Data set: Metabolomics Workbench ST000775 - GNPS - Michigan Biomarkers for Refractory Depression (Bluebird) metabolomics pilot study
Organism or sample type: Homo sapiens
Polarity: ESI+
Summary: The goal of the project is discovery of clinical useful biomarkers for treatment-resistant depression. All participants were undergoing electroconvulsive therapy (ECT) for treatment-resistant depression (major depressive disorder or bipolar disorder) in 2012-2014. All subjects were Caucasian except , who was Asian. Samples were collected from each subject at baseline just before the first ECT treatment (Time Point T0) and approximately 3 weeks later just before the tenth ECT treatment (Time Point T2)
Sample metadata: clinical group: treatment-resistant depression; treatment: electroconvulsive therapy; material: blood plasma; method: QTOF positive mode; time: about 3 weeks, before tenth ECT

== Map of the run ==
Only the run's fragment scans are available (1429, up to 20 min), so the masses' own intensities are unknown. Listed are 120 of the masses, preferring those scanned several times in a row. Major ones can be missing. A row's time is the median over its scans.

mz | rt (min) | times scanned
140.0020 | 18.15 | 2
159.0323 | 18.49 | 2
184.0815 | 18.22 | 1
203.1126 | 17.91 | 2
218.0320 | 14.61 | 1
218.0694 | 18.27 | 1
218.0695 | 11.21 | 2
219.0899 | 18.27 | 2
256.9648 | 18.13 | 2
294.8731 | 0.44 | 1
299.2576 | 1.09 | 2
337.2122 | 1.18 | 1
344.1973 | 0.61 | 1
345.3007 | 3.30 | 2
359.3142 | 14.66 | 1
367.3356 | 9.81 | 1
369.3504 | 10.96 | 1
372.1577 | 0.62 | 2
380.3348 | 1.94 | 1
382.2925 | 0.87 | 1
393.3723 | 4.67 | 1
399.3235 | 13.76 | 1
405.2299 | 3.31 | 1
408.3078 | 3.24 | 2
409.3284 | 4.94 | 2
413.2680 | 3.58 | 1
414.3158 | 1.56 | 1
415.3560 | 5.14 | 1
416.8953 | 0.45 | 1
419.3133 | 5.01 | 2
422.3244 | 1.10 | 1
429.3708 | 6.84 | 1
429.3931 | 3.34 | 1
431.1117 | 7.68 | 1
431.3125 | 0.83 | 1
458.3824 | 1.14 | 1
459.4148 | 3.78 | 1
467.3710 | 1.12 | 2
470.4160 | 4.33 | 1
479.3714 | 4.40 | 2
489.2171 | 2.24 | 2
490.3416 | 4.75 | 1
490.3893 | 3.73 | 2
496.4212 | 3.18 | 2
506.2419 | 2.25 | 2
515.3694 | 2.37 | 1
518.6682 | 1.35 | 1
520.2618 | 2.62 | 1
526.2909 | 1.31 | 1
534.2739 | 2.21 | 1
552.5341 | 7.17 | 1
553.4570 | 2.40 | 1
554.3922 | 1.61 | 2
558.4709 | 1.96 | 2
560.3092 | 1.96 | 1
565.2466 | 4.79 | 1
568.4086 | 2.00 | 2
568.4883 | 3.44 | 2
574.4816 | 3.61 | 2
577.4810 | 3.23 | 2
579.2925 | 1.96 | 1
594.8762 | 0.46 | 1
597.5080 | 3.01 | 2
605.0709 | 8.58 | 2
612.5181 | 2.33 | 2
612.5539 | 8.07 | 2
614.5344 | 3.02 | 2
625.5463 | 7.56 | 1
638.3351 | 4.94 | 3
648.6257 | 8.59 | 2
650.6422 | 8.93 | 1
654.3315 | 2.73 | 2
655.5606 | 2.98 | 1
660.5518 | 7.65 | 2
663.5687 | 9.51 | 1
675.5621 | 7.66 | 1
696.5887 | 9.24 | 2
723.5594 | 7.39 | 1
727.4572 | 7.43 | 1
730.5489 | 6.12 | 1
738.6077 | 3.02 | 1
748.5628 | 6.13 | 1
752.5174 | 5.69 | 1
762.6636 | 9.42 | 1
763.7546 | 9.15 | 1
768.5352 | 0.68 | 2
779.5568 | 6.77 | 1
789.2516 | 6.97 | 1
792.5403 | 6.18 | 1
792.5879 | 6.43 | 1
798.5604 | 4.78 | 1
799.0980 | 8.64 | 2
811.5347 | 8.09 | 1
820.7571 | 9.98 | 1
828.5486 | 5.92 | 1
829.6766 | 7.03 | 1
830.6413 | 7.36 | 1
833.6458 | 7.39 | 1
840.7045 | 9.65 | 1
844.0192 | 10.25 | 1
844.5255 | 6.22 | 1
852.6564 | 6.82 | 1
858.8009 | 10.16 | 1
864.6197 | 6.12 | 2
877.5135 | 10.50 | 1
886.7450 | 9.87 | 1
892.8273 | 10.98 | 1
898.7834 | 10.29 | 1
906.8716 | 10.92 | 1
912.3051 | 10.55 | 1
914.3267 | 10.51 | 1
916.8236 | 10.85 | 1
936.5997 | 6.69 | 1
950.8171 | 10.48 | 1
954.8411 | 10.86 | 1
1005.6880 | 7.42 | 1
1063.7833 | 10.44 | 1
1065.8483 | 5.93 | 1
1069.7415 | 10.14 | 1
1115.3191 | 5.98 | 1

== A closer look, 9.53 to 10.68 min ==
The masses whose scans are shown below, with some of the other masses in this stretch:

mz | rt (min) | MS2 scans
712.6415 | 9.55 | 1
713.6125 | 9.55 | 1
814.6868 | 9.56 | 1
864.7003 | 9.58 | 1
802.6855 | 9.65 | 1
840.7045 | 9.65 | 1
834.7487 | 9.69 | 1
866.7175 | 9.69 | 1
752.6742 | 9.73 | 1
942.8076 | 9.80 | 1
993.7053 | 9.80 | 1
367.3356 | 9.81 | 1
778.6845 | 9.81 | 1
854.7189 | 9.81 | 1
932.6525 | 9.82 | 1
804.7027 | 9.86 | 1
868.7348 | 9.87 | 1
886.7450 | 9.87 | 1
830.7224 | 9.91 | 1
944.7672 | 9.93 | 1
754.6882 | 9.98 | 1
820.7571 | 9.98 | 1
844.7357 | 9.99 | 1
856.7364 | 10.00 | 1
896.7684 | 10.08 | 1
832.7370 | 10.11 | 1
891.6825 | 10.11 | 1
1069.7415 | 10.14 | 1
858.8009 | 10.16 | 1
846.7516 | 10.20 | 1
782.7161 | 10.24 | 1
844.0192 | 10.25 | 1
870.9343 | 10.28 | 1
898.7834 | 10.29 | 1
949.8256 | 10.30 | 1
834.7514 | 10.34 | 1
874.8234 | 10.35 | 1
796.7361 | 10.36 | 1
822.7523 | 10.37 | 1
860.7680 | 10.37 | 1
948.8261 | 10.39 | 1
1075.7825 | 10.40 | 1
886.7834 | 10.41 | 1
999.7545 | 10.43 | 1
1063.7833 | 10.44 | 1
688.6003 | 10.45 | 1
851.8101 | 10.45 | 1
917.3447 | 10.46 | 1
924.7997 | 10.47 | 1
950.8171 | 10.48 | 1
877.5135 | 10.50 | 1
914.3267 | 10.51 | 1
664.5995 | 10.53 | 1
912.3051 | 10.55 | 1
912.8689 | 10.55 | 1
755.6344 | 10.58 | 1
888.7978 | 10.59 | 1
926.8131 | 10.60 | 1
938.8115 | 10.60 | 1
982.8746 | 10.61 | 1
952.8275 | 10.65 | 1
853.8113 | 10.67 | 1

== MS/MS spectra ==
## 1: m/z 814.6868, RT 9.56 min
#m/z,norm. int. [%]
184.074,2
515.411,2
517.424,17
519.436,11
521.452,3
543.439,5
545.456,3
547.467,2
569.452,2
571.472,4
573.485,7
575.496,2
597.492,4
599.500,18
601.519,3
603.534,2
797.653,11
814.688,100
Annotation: Ion formula C51H92NO6+; adduct and structure open.

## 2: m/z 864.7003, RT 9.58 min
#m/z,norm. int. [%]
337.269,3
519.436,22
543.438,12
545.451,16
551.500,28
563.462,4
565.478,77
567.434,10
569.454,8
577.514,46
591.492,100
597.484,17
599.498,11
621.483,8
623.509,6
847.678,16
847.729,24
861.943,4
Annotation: Ion formula C55H94NO6+; adduct and structure open. This scan alone may not settle the call.

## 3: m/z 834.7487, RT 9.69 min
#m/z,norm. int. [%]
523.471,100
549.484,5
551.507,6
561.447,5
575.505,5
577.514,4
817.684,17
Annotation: Tentative composition C52H100NO6+. Confidence 0.63.
Annotated peaks: 523.471: C33H63O4+; 551.507: C35H67O4+; 575.505: C37H67O4+

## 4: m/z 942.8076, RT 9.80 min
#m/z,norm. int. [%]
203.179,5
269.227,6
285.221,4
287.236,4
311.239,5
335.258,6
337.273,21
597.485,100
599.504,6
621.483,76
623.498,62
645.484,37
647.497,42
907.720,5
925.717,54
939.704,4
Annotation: Ion formula C57H109NNaO7+; adduct and structure open. Another ion of the same compound would help confirm this.

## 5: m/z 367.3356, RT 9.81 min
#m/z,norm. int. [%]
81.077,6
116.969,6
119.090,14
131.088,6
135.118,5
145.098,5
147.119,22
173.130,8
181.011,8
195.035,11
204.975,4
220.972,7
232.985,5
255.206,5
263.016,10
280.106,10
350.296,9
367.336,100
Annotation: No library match. No confident formula. Fragments with one fitting formula: 135.118 C10H15+.

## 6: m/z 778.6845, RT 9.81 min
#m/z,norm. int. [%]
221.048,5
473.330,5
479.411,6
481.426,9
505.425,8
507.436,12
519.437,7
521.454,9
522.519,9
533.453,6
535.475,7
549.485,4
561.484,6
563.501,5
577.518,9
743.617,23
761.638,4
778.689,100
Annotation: Ion formula C48H92NO6+; adduct and structure open.

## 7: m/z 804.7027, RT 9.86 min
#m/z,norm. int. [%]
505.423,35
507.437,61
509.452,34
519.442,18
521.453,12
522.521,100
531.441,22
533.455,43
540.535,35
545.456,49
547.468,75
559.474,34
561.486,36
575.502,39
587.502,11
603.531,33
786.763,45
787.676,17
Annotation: Ion formula C50H94NO6+; adduct and structure open. Confidence 0.98.
Annotated peaks: 519.442: C33H59O4+; 522.521: C38H66+•; 531.441: C34H59O4+; 533.455: C34H61O4+; 540.535: C34H70NO3+; 545.456: C35H61O4+; 559.474: C36H63O4+; 561.486: C36H65O4+; 575.502: C37H67O4+; 587.502: C38H67O4+

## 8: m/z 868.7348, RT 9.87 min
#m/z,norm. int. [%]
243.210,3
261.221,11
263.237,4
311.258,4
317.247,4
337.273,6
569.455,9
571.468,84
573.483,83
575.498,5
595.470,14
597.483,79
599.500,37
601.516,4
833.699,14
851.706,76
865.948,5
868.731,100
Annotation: The ion is best explained as C55H98NO6+.
Annotated peaks: 261.221: C18H29O+; 263.237: C18H31O+; 311.258: C19H35O3+; 317.247: C21H33O2+; 337.273: C21H37O3+; 569.455: C37H61O4+; 595.470: C39H63O4+; 833.699: C55H93O5+; 868.731: C55H98NO6+ (precursor)

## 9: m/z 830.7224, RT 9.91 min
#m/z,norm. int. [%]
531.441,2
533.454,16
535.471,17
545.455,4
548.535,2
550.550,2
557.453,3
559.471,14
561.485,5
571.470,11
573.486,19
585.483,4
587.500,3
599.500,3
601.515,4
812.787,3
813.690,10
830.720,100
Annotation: Ion formula C52H96NO6+; adduct and structure open. Confidence 0.99.
Annotated peaks: 531.441: C34H59O4+; 533.454: C34H61O4+; 535.471: C34H63O4+; 545.455: C35H61O4+; 548.535: C40H68+•; 550.550: C40H70+•; 559.471: C36H63O4+; 571.470: C37H63O4+; 573.486: C37H65O4+; 830.720: C52H96NO6+ (precursor)

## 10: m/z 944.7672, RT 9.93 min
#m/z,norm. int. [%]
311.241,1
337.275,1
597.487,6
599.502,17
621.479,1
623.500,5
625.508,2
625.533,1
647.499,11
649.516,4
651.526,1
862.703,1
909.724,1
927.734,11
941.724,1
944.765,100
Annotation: Precursor ion composition C61H102NO6+; no structure assigned.
Annotated peaks: 337.275: C21H37O3+; 597.487: C39H65O4+; 599.502: C39H67O4+; 625.533: C45H69O+; 649.516: C43H69O4+; 944.765: C61H102NO6+ (precursor)

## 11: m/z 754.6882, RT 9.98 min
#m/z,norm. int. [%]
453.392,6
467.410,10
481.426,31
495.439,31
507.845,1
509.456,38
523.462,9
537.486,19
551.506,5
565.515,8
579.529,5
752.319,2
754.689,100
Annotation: Ion formula C46H92NO6+; adduct and structure open. Confidence 1.00.
Annotated peaks: 453.392: C28H53O4+; 467.410: C29H55O4+; 481.426: C30H57O4+; 495.439: C31H59O4+; 509.456: C32H61O4+; 537.486: C34H65O4+; 551.506: C35H67O4+; 754.689: C46H92NO6+ (precursor)

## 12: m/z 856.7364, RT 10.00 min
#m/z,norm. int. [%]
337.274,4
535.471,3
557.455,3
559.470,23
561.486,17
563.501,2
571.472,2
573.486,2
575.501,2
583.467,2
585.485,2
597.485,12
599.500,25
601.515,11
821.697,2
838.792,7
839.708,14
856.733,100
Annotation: Level 4: C54H98NO6+.
Annotated peaks: 337.274: C21H37O3+; 535.471: C34H63O4+; 557.455: C36H61O4+; 561.486: C36H65O4+; 571.472: C37H63O4+; 573.486: C37H65O4+; 575.501: C37H67O4+; 856.733: C54H98NO6+ (precursor)

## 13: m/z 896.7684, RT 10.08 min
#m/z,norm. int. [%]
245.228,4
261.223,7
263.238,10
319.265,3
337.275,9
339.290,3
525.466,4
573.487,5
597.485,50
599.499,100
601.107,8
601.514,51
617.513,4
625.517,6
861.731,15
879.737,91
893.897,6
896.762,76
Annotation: Level 4: C57H102NO6+.
Annotated peaks: 261.223: C18H29O+; 263.238: C18H31O+; 337.275: C21H37O3+; 573.487: C37H65O4+; 625.517: C41H69O4+; 861.731: C57H97O5+

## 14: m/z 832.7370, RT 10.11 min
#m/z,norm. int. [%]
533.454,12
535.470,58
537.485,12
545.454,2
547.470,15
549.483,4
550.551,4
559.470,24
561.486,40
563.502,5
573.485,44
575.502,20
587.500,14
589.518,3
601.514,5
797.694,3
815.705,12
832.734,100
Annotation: Formula only (level 4): ion C52H98NO6+; adduct uncertain.
Annotated peaks: 535.470: C34H63O4+; 559.470: C36H63O4+; 561.486: C36H65O4+; 563.502: C36H67O4+; 573.485: C37H65O4+; 575.502: C37H67O4+; 589.518: C38H69O4+; 832.734: C52H98NO6+ (precursor)

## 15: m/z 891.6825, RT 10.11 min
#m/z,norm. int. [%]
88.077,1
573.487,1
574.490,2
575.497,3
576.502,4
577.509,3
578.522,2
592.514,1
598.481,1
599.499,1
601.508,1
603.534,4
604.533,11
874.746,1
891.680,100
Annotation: Tentative composition C55H96KO6+.
Annotated peaks: 573.487: C37H65O4+; 574.490: C39H67K+•; 575.497: C39H68K+; 576.502: C39H69K+•; 577.509: C39H70K+; 578.522: C39H71K+•; 599.499: C41H68K+; 603.534: C39H71O4+; 604.533: C41H73K+•; 891.680: C55H96KO6+ (precursor)

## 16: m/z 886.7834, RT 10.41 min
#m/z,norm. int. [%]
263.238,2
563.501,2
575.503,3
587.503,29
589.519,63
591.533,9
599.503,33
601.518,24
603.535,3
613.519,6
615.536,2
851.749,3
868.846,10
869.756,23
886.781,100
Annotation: [M+NH4]+ of TG 53:4, C56H100O6 (rule-based lipid annotation).
Annotated peaks: 575.503: C37H67O4+; 587.503: C38H67O4+; 589.519: C38H69O4+; 591.533: C38H71O4+; 599.503: C39H67O4+; 601.518: C39H69O4+; 603.535: C39H71O4+; 613.519: C40H69O4+; 851.749: C56H99O5+; 869.756: C56H101O6+; 886.781: C56H104NO6+ (precursor)

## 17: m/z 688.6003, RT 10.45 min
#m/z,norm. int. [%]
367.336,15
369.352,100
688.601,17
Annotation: Level 3: CE 20:5 | C47H74O2 | [M+NH4]+.
Annotated peaks: 367.336: C27H43+; 369.352: C27H45+; 688.601: C47H78NO2+ (precursor)

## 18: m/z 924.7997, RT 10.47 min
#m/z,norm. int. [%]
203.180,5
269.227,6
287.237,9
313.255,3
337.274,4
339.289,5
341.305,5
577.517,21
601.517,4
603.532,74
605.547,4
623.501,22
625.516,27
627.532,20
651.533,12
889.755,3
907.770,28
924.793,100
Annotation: Formula only (level 4): ion C59H106NO6+; adduct uncertain.
Annotated peaks: 203.180: C15H23+; 269.227: C20H29+; 287.237: C20H31O+; 337.274: C21H37O3+; 339.289: C21H39O3+; 341.305: C21H41O3+; 577.517: C37H69O4+; 601.517: C39H69O4+; 623.501: C41H67O4+; 627.532: C41H71O4+; 651.533: C43H71O4+; 924.793: C59H106NO6+ (precursor)

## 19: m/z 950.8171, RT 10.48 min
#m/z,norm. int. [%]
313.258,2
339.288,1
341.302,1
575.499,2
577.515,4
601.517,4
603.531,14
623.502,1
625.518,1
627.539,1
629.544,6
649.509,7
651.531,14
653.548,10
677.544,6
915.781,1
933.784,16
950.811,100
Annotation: The ion is best explained as C61H108NO6+.
Annotated peaks: 601.517: C39H69O4+; 623.502: C41H67O4+; 625.518: C41H69O4+; 627.539: C41H71O4+; 629.544: C40H71NO4+•; 649.509: C42H67NO4+•; 653.548: C43H73O4+; 677.544: C44H71NO4+•; 915.781: C61H103O5+; 950.811: C61H108NO6+ (precursor)

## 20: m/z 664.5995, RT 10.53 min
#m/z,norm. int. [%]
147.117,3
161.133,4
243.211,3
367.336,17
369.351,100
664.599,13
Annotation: [M+NH4]+ of CE 18:3, C45H74O2 (rule-based lipid annotation).
Annotated peaks: 367.336: C27H43+; 369.351: C27H45+; 664.599: C45H78NO2+ (precursor)

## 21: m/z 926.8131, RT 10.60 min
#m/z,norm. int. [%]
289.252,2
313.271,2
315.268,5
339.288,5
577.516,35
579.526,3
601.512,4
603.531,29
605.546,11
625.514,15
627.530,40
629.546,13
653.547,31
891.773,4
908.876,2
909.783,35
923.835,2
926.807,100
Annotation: Formula only (level 4): ion C59H108NO6+; adduct uncertain.
Annotated peaks: 289.252: C20H33O+; 315.268: C22H35O+; 601.512: C38H67NO4+•

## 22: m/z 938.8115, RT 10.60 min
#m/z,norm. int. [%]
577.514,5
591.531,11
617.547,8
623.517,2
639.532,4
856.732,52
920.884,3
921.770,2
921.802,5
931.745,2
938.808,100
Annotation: [M+NH4]+ of TG 57:6, C60H104O6 (rule-based lipid annotation).
Annotated peaks: 639.532: C42H71O4+; 856.732: C58H96O4+•; 938.808: C60H108NO6+ (precursor)

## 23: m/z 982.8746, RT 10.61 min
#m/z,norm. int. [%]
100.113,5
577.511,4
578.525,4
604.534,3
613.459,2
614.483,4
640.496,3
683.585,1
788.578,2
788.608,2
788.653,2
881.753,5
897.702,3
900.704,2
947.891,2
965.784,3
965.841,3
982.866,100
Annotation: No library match. No confident formula. Fragments with one fitting formula: 100.113 C6H14N+.

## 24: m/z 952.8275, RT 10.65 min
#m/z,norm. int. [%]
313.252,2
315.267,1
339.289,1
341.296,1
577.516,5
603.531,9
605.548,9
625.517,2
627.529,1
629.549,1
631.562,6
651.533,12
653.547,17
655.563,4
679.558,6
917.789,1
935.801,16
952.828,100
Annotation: Formula only (level 4): ion C61H110NO6+; adduct uncertain.
Annotated peaks: 313.252: C22H33O+; 315.267: C22H35O+; 339.289: C21H39O3+; 625.517: C41H69O4+; 629.549: C41H73O4+; 651.533: C43H71O4+; 679.558: C44H73NO4+•; 952.828: C61H110NO6+ (precursor)

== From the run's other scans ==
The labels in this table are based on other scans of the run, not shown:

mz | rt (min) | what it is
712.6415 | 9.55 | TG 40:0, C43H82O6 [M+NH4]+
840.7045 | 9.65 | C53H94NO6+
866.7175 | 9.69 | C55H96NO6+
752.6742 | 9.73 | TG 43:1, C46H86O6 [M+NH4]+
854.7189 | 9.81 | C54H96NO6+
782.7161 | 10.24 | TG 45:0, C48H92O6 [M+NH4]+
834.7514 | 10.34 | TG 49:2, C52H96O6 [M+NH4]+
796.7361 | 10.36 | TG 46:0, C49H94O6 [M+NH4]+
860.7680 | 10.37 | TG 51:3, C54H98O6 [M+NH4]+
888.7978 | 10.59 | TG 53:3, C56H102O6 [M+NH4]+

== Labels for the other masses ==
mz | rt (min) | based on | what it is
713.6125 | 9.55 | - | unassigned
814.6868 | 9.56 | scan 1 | probably C51H92NO6+
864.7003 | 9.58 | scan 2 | probably C55H94NO6+
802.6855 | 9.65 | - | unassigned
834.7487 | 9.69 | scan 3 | tentatively C52H100NO6+
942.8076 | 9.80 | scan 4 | probably C57H109NNaO7+
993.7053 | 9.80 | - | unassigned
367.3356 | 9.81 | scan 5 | unassigned
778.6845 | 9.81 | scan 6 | probably C48H92NO6+
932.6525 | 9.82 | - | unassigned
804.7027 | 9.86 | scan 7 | C50H94NO6+
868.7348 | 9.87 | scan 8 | C55H98NO6+
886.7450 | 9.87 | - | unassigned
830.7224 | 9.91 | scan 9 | C52H96NO6+
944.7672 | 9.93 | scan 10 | C61H102NO6+
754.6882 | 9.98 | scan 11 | C46H92NO6+
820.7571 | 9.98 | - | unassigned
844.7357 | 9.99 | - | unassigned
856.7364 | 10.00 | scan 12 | C54H98NO6+
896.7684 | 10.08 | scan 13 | C57H102NO6+
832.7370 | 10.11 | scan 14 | C52H98NO6+
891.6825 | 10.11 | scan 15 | tentatively C55H96KO6+
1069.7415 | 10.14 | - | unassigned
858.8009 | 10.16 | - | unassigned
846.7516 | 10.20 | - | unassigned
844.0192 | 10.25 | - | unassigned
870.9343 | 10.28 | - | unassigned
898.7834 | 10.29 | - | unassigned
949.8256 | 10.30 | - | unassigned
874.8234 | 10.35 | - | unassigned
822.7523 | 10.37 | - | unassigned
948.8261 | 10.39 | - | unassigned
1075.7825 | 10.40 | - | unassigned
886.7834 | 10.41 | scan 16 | TG 53:4, C56H100O6 [M+NH4]+
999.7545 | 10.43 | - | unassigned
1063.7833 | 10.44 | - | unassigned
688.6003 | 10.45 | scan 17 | CE 20:5, C47H74O2 [M+NH4]+
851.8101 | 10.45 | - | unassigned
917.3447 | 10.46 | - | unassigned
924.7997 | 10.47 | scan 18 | C59H106NO6+
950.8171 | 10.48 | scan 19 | C61H108NO6+
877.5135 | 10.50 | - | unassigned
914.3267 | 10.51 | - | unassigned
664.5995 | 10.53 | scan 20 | CE 18:3, C45H74O2 [M+NH4]+
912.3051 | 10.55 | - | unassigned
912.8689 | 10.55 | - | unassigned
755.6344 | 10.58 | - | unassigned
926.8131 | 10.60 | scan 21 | C59H108NO6+
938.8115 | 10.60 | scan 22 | TG 57:6, C60H104O6 [M+NH4]+
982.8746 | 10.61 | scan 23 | unassigned
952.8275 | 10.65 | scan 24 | C61H110NO6+
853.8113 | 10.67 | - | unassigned